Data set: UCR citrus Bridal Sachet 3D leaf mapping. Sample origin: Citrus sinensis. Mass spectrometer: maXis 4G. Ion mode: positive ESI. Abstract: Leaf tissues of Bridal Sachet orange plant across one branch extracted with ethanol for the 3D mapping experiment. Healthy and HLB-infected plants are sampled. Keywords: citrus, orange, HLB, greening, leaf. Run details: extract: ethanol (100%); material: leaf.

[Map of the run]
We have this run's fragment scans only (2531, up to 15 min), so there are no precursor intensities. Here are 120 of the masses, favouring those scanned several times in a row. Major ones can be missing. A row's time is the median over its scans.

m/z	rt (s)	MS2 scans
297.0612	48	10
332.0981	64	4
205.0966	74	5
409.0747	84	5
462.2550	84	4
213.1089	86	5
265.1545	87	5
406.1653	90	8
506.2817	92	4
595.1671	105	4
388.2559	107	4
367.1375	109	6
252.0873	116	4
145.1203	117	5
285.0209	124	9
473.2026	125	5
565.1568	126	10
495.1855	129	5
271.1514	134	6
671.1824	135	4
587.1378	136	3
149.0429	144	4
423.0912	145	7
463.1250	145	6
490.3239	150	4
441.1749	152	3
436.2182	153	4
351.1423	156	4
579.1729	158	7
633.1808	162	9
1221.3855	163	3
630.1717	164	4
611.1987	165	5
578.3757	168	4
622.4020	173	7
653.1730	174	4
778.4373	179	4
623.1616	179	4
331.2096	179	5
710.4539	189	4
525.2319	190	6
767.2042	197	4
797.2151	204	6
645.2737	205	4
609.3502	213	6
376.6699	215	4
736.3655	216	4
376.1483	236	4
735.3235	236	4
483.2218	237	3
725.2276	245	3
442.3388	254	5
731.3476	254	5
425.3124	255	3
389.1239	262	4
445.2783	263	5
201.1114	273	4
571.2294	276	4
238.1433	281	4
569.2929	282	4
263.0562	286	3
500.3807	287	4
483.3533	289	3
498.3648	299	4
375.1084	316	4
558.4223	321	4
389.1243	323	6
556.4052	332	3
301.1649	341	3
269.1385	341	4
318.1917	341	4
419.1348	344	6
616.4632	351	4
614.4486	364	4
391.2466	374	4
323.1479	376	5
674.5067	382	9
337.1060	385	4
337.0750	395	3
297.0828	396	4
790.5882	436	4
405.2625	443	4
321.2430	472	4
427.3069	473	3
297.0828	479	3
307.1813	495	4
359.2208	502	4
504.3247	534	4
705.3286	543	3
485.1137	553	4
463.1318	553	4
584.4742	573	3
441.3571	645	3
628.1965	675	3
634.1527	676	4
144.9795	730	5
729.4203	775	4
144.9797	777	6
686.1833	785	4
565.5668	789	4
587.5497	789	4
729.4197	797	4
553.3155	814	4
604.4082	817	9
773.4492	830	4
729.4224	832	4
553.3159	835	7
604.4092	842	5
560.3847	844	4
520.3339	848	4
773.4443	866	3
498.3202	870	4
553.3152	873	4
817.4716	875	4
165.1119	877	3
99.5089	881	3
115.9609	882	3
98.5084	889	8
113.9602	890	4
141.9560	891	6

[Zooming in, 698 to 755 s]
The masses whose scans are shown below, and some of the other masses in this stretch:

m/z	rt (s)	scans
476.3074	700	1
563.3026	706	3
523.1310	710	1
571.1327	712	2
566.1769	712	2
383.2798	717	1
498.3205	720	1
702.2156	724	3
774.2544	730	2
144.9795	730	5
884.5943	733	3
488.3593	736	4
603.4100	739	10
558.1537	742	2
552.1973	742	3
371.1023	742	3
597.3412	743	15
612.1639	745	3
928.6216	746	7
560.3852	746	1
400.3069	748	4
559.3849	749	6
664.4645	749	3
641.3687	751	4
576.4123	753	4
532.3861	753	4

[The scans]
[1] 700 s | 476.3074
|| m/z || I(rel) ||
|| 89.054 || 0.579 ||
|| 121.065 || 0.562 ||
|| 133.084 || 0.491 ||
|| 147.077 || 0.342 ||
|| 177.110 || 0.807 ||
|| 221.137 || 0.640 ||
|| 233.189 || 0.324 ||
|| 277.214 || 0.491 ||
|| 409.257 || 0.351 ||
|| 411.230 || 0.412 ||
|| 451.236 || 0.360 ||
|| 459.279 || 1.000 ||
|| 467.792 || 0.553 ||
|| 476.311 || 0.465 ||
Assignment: Candidate ion formulas, none certain: C26H42N3O5+, score 0.12. Neutral losses: NH3 to 459.279.

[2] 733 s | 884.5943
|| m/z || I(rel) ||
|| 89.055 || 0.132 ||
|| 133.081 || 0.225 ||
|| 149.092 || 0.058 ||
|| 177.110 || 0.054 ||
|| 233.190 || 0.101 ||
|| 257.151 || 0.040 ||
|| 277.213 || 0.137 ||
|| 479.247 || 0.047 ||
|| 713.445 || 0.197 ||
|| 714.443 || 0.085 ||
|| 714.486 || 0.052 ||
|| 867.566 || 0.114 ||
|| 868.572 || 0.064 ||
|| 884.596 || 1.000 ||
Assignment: Neutral losses: NH3 to 867.566.

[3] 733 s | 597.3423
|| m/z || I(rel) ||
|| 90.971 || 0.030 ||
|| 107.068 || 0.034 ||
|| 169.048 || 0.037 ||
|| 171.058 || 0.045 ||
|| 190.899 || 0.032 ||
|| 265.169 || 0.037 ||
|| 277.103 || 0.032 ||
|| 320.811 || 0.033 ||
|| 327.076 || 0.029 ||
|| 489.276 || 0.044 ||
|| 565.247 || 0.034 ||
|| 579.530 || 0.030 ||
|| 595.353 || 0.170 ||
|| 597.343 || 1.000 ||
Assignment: Tentative composition C30H54KO9+. This ion alone may not settle the call.

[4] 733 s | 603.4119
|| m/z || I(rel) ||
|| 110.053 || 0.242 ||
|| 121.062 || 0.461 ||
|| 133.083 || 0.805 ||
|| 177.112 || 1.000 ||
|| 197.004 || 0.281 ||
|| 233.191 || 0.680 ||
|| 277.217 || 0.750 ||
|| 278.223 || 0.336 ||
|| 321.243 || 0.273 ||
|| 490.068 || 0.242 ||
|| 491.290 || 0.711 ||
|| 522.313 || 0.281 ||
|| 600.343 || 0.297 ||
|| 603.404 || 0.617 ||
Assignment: Tentative composition C32H59O10+. A better scan would help confirm this.

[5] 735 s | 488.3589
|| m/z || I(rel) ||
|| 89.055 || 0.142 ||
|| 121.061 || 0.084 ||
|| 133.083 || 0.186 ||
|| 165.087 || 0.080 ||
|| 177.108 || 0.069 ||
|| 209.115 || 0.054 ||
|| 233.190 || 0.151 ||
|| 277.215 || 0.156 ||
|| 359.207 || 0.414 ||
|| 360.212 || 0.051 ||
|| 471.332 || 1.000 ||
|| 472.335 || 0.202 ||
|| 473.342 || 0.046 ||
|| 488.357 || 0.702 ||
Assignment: [M+NH4]+ of C26H46O7, probably CC(C)(C)CC(C)(C)c1ccc(OCCOCCOCCOCCOCCOCCO)cc1. Confidence 0.77. Class: Benzene and substituted derivatives.
Ranked candidates for C26H46O7 [M+NH4]+:
77% CC(C)(C)CC(C)(C)c1ccc(OCCOCCOCCOCCOCCOCCO)cc1
23% something else
Fragment ions:
m/z 488.357 C26H50NO7+ (precursor)
m/z 471.332 C26H47O7+ (NH3 lost)
m/z 359.207 C18H31O7+ (*c1ccc(OCCOCCOCCOCCOCCOCCO)cc1)
m/z 233.190 C16H25O+ (*CCOc1ccc(C(C)(C)CC(C)(C)C)cc1)
m/z 209.115 C12H17O3+

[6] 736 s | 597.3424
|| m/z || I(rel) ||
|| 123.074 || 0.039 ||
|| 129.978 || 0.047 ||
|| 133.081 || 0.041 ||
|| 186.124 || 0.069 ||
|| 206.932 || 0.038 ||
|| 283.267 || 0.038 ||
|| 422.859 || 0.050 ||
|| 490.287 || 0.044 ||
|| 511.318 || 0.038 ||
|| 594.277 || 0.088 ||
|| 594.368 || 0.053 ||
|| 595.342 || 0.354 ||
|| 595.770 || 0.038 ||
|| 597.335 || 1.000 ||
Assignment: Composition C30H54KO9+; not identified further. This ion alone may not settle the call.

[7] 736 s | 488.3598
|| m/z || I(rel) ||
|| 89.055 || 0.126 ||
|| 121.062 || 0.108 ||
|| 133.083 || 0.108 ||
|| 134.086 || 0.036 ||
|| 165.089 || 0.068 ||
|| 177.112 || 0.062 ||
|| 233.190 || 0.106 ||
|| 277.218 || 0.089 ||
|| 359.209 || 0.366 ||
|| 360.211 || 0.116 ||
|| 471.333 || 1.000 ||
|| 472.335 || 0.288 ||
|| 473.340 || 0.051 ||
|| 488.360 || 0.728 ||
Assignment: [M+NH4]+ of C26H46O7, probably CC(C)(C)CC(C)(C)c1ccc(OCCOCCOCCOCCOCCOCCO)cc1. Confidence 0.75.
Ranked candidates for C26H46O7 [M+NH4]+:
75% CC(C)(C)CC(C)(C)c1ccc(OCCOCCOCCOCCOCCOCCO)cc1
25% something else
Fragment ions:
m/z 471.333 C26H47O7+ (NH3 lost)
m/z 359.209 C18H31O7+ (*c1ccc(OCCOCCOCCOCCOCCOCCO)cc1)
m/z 233.190 C16H25O+ (*CCOc1ccc(C(C)(C)CC(C)(C)C)cc1)

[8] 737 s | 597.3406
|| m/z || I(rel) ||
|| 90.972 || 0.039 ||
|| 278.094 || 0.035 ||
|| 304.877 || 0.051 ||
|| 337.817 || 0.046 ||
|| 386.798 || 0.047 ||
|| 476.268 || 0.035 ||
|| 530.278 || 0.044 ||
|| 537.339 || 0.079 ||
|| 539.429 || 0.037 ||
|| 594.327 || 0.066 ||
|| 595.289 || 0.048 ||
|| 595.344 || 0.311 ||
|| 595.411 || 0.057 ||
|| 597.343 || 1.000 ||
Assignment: Composition C30H54KO9+; not identified further. This ion alone may not settle the call.

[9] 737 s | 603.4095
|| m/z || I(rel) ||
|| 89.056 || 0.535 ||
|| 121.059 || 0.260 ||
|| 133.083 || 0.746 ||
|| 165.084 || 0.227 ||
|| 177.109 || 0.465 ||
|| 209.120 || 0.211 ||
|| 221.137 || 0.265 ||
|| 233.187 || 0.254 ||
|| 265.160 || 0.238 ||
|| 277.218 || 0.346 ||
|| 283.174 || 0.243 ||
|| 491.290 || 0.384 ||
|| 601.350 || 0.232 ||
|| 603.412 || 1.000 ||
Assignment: Tentative composition C32H59O10+. A better scan would help confirm this. Some main peaks are unassigned, so the spectrum may be mixed.

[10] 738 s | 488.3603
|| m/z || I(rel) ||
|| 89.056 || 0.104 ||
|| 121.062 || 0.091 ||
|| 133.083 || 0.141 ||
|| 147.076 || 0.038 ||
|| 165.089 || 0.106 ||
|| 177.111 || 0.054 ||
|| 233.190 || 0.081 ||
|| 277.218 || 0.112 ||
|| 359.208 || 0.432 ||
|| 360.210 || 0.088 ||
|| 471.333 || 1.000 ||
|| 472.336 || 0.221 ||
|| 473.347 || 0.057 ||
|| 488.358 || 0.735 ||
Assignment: [M+NH4]+ of C26H46O7, probably CC(C)(C)CC(C)(C)c1ccc(OCCOCCOCCOCCOCCOCCO)cc1. Confidence 0.77. Class: Benzene and substituted derivatives.
Ranked candidates for C26H46O7 [M+NH4]+:
77% CC(C)(C)CC(C)(C)c1ccc(OCCOCCOCCOCCOCCOCCO)cc1
23% something else
Fragment ions:
m/z 488.358 C26H50NO7+ (precursor)
m/z 471.333 C26H47O7+ (NH3 lost)
m/z 359.208 C18H31O7+ (*c1ccc(OCCOCCOCCOCCOCCOCCO)cc1)
m/z 233.190 C16H25O+ (*CCOc1ccc(C(C)(C)CC(C)(C)C)cc1)
m/z 165.089 C10H13O2+

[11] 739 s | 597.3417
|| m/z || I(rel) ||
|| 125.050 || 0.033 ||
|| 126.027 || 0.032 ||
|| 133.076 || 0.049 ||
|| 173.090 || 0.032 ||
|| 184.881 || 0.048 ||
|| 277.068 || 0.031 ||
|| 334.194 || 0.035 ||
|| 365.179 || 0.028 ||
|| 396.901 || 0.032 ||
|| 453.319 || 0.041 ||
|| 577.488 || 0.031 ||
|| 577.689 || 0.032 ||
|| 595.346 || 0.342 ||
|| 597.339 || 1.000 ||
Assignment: Composition C30H54KO9+; not identified further. This ion alone may not settle the call.

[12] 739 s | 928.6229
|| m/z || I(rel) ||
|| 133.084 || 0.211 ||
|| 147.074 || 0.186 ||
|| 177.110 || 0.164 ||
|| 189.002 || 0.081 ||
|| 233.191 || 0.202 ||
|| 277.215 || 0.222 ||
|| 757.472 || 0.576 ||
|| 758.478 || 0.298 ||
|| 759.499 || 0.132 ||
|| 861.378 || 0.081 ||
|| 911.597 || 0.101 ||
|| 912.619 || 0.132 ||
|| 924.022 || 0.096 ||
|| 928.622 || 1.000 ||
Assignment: Neutral losses: NH3 to 911.597.

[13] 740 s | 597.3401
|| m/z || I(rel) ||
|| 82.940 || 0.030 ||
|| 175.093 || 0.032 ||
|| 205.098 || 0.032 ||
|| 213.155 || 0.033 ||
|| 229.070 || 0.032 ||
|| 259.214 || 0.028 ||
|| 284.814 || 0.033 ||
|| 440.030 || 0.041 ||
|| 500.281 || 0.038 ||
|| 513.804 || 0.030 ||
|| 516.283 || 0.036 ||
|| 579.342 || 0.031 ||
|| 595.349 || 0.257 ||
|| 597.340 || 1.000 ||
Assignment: Composition C30H54KO9+; not identified further. This ion alone may not settle the call.

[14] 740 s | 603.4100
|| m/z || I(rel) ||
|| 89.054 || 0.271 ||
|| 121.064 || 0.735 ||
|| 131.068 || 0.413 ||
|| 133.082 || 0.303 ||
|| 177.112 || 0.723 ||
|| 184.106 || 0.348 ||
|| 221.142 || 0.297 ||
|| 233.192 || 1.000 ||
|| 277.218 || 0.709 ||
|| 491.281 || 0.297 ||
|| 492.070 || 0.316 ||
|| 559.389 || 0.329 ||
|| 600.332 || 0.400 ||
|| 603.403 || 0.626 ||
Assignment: Tentative composition C32H59O10+. A better scan would help confirm this.

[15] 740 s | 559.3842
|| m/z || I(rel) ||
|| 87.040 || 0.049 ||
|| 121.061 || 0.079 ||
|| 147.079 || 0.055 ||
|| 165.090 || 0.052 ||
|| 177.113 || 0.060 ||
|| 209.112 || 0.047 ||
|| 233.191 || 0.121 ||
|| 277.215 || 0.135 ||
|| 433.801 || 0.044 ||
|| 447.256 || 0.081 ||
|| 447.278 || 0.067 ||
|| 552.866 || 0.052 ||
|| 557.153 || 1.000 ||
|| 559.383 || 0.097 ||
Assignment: Tentative composition C30H55O9+. A better scan would help confirm this. Some main peaks are unassigned, so the spectrum may be mixed.

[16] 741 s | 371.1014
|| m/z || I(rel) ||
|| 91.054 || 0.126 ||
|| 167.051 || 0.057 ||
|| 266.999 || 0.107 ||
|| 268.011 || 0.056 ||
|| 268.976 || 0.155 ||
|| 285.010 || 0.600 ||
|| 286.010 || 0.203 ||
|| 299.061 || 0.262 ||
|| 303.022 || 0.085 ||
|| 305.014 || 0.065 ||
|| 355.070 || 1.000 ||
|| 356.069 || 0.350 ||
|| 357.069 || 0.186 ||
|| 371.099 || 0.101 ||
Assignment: Likely siloxane background ion. Confidence 0.95.

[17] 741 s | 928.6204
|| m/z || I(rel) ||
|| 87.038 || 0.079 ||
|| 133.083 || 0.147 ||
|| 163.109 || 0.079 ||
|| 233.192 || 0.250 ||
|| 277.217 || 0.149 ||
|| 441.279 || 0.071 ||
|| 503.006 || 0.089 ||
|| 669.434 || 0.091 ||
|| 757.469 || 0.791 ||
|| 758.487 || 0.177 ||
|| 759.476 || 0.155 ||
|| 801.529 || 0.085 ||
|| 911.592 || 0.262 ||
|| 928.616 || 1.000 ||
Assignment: Neutral losses: NH3 to 911.592.

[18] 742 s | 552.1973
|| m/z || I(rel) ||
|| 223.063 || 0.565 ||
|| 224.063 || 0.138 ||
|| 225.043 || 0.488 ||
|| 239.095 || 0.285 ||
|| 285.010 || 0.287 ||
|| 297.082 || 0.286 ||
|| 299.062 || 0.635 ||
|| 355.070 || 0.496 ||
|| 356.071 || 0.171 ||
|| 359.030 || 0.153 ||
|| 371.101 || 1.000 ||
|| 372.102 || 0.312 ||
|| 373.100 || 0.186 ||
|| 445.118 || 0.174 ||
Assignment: Likely siloxane background ion. Confidence 0.95.

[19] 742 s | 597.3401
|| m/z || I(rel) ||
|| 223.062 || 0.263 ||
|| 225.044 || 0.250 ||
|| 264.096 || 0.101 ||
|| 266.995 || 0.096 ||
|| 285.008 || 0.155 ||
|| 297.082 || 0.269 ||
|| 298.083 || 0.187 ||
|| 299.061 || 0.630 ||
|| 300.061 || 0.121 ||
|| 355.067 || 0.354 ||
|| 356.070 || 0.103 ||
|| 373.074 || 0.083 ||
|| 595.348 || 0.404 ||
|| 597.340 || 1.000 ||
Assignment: Composition C30H54KO9+; not identified further. This ion alone may not settle the call. Some main peaks are unassigned, so the spectrum may be mixed.

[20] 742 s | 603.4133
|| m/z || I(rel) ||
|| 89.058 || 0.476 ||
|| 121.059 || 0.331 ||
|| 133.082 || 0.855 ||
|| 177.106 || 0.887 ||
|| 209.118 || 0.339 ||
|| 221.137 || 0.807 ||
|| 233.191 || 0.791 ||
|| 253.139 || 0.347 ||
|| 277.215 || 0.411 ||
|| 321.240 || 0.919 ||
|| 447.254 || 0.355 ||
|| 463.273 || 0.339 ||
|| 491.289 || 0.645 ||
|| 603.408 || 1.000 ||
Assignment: Composition C32H59O10+; not identified further. This ion alone may not settle the call. Some main peaks are unassigned, so the spectrum may be mixed.

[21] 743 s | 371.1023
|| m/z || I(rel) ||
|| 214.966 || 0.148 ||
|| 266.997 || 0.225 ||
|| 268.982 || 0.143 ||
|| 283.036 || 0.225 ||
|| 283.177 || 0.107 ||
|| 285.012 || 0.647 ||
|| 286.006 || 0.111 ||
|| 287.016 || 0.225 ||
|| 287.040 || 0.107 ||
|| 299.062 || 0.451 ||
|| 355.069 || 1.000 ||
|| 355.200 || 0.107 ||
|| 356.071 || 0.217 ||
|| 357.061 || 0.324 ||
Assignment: Likely siloxane background ion. Confidence 0.95.

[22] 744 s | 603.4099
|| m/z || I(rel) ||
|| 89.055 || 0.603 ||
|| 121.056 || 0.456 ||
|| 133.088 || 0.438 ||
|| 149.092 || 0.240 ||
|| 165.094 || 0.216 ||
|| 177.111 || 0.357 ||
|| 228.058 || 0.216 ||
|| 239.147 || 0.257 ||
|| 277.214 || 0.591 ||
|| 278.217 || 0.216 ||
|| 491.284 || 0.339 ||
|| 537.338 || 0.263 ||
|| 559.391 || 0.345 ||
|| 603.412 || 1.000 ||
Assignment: Tentative composition C32H59O10+. A better scan would help confirm this. Some main peaks are unassigned, so the spectrum may be mixed.

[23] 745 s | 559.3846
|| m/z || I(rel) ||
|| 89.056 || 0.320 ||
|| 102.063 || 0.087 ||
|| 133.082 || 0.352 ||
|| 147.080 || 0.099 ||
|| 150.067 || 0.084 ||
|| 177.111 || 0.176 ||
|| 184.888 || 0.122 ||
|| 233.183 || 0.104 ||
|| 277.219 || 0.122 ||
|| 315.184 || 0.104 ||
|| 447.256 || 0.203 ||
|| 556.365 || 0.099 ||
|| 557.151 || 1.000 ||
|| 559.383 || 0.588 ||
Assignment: Tentative composition C30H55O9+. A better scan would help confirm this. Some main peaks are unassigned, so the spectrum may be mixed.

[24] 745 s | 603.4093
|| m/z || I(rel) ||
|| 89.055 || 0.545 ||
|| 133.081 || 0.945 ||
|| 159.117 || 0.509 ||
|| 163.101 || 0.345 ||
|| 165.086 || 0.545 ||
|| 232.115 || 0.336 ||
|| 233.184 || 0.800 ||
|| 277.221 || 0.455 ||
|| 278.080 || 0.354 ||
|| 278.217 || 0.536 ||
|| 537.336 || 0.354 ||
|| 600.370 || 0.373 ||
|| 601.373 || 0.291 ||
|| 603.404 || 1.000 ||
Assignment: Composition C32H59O10+; not identified further. This ion alone may not settle the call. Some main peaks are unassigned, so the spectrum may be mixed.

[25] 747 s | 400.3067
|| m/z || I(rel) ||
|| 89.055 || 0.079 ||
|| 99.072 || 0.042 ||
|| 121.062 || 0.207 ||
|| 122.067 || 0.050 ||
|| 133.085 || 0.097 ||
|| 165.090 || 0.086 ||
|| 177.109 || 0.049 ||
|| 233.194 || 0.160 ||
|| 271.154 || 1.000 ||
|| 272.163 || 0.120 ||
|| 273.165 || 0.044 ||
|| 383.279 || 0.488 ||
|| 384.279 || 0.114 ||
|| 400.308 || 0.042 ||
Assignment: Ion C22H42NO5+, likely [M+NH4]+ of C22H38O5; structure open. A better scan would help confirm this. Confidence 0.87.
Ranked candidates for C22H38O5 [M+NH4]+:
45% Triton X-45(n=4), CC(C)(C)CC(C)(C)c1ccc(OCCOCCOCCOCCO)cc1
55% something else
Fragment ions:
m/z 400.308 C22H42NO5+ (precursor)
m/z 383.279 C22H39O5+ (NH3 lost)
m/z 271.154 C14H23O5+
m/z 165.090 C10H13O2+

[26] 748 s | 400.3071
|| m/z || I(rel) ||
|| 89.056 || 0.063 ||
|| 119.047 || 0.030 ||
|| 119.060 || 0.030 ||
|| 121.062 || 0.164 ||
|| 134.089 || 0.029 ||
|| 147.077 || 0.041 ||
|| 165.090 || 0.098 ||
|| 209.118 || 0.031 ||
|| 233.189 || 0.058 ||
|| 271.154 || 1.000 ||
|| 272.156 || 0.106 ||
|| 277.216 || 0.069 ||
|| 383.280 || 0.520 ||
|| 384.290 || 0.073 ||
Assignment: [M+NH4]+ of C22H38O5; best candidate, uncertain: Triton X-45(n=4), CC(C)(C)CC(C)(C)c1ccc(OCCOCCOCCOCCO)cc1. A better scan would help confirm this. Confidence 0.52.
Ranked candidates for C22H38O5 [M+NH4]+:
52% Triton X-45(n=4), CC(C)(C)CC(C)(C)c1ccc(OCCOCCOCCOCCO)cc1
48% something else
Fragment ions:
m/z 383.280 C22H39O5+ (NH3 lost)
m/z 271.154 C14H23O5+
m/z 165.090 C10H13O2+

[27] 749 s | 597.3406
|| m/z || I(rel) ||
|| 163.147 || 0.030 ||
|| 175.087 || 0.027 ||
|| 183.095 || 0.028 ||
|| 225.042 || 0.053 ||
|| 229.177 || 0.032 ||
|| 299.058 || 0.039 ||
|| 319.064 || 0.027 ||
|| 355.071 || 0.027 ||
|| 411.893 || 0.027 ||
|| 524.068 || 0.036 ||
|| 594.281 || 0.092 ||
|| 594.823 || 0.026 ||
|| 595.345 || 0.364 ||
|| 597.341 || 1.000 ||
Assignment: Composition C30H54KO9+; not identified further. This ion alone may not settle the call.

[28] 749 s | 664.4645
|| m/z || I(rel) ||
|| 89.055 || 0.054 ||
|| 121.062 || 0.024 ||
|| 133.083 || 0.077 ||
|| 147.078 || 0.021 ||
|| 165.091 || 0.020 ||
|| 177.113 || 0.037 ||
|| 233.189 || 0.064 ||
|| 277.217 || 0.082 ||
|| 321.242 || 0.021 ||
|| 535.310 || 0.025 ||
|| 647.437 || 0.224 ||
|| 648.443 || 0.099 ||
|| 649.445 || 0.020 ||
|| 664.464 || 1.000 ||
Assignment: [M+NH4]+ of C34H62O11; best candidate, uncertain: Oxtoxynol-10, CC(C)(C)CC(C)(C)c1ccc(OCCOCCOCCOCCOCCOCCOCCOCCOCCOCCO)cc1. Confidence 0.61. Class: Benzene and substituted derivatives.
Ranked candidates for C34H62O11 [M+NH4]+:
61% Oxtoxynol-10, CC(C)(C)CC(C)(C)c1ccc(OCCOCCOCCOCCOCCOCCOCCOCCOCCOCCO)cc1
10% CCCCCCCCc1ccc(OCCOCCOCCOCCOCCOCCOCCOCCOCCOCCO)cc1
4% CCCCCC(C)(C)c1ccc(OCCOCCOCCOCCOCCOCCOCCOCCOCCOCCO)cc1
25% something else
Fragment ions:
m/z 664.464 C34H66NO11+ (precursor)
m/z 647.437 C34H63O11+ (NH3 lost)
m/z 535.310 C26H47O11+
m/z 321.242 C20H33O3+
m/z 277.217 C18H29O2+
m/z 233.189 C16H25O+
m/z 177.113 C8H17O4+
m/z 165.091 C10H13O2+
m/z 147.078 C10H11O+

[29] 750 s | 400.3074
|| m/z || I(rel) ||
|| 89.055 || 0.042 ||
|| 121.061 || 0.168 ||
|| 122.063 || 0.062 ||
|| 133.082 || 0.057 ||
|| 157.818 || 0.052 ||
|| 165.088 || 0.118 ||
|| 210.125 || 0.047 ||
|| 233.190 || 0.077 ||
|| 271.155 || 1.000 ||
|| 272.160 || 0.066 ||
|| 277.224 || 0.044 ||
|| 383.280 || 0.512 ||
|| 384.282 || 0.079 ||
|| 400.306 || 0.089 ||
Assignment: [M+NH4]+ of C22H38O5; best candidate, uncertain: Triton X-45(n=4), CC(C)(C)CC(C)(C)c1ccc(OCCOCCOCCOCCO)cc1. Confidence 0.66. Class: Benzene and substituted derivatives.
Ranked candidates for C22H38O5 [M+NH4]+:
66% Triton X-45(n=4), CC(C)(C)CC(C)(C)c1ccc(OCCOCCOCCOCCO)cc1
3% CCCCCC(C)(C)c1ccc(OCCOCCOCCOCCO)cc1
31% something else
Fragment ions:
m/z 400.306 C22H42NO5+ (precursor)
m/z 383.280 C22H39O5+ (NH3 lost)
m/z 271.155 C14H23O5+
m/z 210.125 C15H16N+

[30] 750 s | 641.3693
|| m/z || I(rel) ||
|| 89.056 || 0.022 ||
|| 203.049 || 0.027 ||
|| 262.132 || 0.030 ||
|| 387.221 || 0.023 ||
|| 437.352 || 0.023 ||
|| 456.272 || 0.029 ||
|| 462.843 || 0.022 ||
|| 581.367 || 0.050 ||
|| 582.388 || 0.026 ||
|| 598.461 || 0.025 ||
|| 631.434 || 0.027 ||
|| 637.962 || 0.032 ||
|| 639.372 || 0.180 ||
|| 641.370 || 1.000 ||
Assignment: Composition C32H58KO10+; not identified further. This ion alone may not settle the call.

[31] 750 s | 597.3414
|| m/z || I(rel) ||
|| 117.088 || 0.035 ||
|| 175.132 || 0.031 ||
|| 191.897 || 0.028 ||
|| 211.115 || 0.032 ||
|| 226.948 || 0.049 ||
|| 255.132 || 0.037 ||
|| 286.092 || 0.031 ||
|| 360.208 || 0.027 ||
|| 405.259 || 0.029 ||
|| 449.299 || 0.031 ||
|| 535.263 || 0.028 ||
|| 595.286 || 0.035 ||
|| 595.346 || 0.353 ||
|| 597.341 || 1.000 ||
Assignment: Composition C30H54KO9+; not identified further. This ion alone may not settle the call.

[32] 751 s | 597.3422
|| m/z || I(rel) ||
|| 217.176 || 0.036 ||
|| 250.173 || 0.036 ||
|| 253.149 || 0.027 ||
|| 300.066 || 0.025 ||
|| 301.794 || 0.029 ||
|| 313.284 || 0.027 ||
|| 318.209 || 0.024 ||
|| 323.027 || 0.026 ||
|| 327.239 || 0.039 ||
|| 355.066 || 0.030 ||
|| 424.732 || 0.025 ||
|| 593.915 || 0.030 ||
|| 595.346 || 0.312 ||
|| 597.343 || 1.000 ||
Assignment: Composition C30H54KO9+; not identified further. This ion alone may not settle the call.

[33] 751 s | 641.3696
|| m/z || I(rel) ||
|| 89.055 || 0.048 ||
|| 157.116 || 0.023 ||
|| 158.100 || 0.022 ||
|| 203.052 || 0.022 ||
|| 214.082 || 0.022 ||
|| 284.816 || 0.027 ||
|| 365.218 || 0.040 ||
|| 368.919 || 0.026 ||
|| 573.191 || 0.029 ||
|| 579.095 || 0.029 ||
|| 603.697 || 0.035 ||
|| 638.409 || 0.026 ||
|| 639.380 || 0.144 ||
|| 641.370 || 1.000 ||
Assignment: Composition C32H58KO10+; not identified further. This ion alone may not settle the call.

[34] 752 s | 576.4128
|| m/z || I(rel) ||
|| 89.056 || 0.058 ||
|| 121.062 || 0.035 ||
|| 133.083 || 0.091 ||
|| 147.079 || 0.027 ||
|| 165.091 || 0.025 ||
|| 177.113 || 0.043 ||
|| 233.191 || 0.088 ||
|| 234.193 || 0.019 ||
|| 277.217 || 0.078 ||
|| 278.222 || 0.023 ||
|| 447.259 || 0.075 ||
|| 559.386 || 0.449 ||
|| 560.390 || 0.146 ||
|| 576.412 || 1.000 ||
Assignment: [M+NH4]+ of C30H54O9, probably Anapoe-X-114, CC(C)(C)CC(C)(C)c1ccc(OCCOCCOCCOCCOCCOCCOCCOCCO)cc1. Confidence 0.75. Class: Benzene and substituted derivatives.
Ranked candidates for C30H54O9 [M+NH4]+:
75% Anapoe-X-114, CC(C)(C)CC(C)(C)c1ccc(OCCOCCOCCOCCOCCOCCOCCOCCO)cc1
4% CCCCCCCCc1ccc(OCCOCCOCCOCCOCCOCCOCCOCCO)cc1
21% something else
Fragment ions:
m/z 576.412 C30H58NO9+ (precursor)
m/z 559.386 C30H55O9+ (NH3 lost)
m/z 447.259 C22H39O9+ (*c1ccc(OCCOCCOCCOCCOCCOCCOCCOCCO)cc1)
m/z 277.217 C18H29O2+ (*CCOCCOc1ccc(C(C)(C)CC(C)(C)C)cc1)
m/z 233.191 C16H25O+ (*CCOc1ccc(C(C)(C)CC(C)(C)C)cc1)
m/z 177.113 C8H17O4+ (*CCOCCOCCOCCO)
m/z 165.091 C10H13O2+
m/z 147.079 C10H11O+

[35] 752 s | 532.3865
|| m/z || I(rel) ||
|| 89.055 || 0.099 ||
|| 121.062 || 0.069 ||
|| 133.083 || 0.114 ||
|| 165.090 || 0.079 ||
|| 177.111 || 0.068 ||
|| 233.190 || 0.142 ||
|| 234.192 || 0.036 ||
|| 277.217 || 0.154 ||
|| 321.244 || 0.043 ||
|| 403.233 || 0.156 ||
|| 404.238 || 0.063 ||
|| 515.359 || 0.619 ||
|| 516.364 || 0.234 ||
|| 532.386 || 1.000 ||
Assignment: [M+NH4]+ of C28H50O8, probably CC(C)(C)CC(C)(C)c1ccc(OCCOCCOCCOCCOCCOCCOCCO)cc1. Confidence 0.76. Class: Benzene and substituted derivatives.
Ranked candidates for C28H50O8 [M+NH4]+:
76% CC(C)(C)CC(C)(C)c1ccc(OCCOCCOCCOCCOCCOCCOCCO)cc1
4% CCCCCC(C)(C)c1ccc(OCCOCCOCCOCCOCCOCCOCCO)cc1
20% something else
Fragment ions:
m/z 532.386 C28H54NO8+ (precursor)
m/z 515.359 C28H51O8+ (NH3 lost)
m/z 403.233 C20H35O8+ (*c1ccc(OCCOCCOCCOCCOCCOCCOCCO)cc1)
m/z 277.217 C18H29O2+ (*CCOCCOc1ccc(C(C)(C)CC(C)(C)C)cc1)
m/z 233.190 C16H25O+ (*CCOc1ccc(C(C)(C)CC(C)(C)C)cc1)
m/z 165.090 C10H13O2+

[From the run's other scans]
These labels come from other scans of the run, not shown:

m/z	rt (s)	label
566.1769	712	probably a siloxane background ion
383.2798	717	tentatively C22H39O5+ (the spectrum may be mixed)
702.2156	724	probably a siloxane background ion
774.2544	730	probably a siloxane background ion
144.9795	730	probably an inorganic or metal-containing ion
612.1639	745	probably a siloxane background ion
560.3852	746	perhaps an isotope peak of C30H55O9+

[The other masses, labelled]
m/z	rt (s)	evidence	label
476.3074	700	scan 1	unknown
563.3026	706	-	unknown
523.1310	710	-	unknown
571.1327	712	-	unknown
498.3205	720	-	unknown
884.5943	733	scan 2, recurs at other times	unknown (perhaps background, or a peak's tail)
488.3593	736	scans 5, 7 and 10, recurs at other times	likely CC(C)(C)CC(C)(C)c1ccc(OCCOCCOCCOCCOCCOCCO)cc1, C26H46O7 [M+NH4]+, usually a lab contaminant (perhaps background, or a peak's tail)
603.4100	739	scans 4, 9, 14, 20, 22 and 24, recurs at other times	tentatively C32H59O10+ (perhaps background, or a peak's tail)
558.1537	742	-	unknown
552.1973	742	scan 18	probably a siloxane background ion
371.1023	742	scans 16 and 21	probably a siloxane background ion
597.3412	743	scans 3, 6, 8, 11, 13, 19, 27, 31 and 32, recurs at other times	tentatively C30H54KO9+ (perhaps background, or a peak's tail)
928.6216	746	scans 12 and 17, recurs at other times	unknown (perhaps background, or a peak's tail)
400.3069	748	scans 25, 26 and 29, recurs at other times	tentatively Triton X-45(n=4), C22H38O5 [M+NH4]+, usually a lab contaminant (perhaps background, or a peak's tail)
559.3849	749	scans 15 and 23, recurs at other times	tentatively C30H55O9+ (the spectrum may be mixed) (perhaps background, or a peak's tail)
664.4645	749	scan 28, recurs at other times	tentatively Oxtoxynol-10, C34H62O11 [M+NH4]+, usually a lab contaminant (perhaps background, or a peak's tail)
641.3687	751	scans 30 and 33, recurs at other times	probably C32H58KO10+ (perhaps background, or a peak's tail)
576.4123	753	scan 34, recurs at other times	likely Anapoe-X-114, C30H54O9 [M+NH4]+, usually a lab contaminant (perhaps background, or a peak's tail)
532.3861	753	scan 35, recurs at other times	likely CC(C)(C)CC(C)(C)c1ccc(OCCOCCOCCOCCOCCOCCOCCO)cc1, C28H50O8 [M+NH4]+, usually a lab contaminant (perhaps background, or a peak's tail)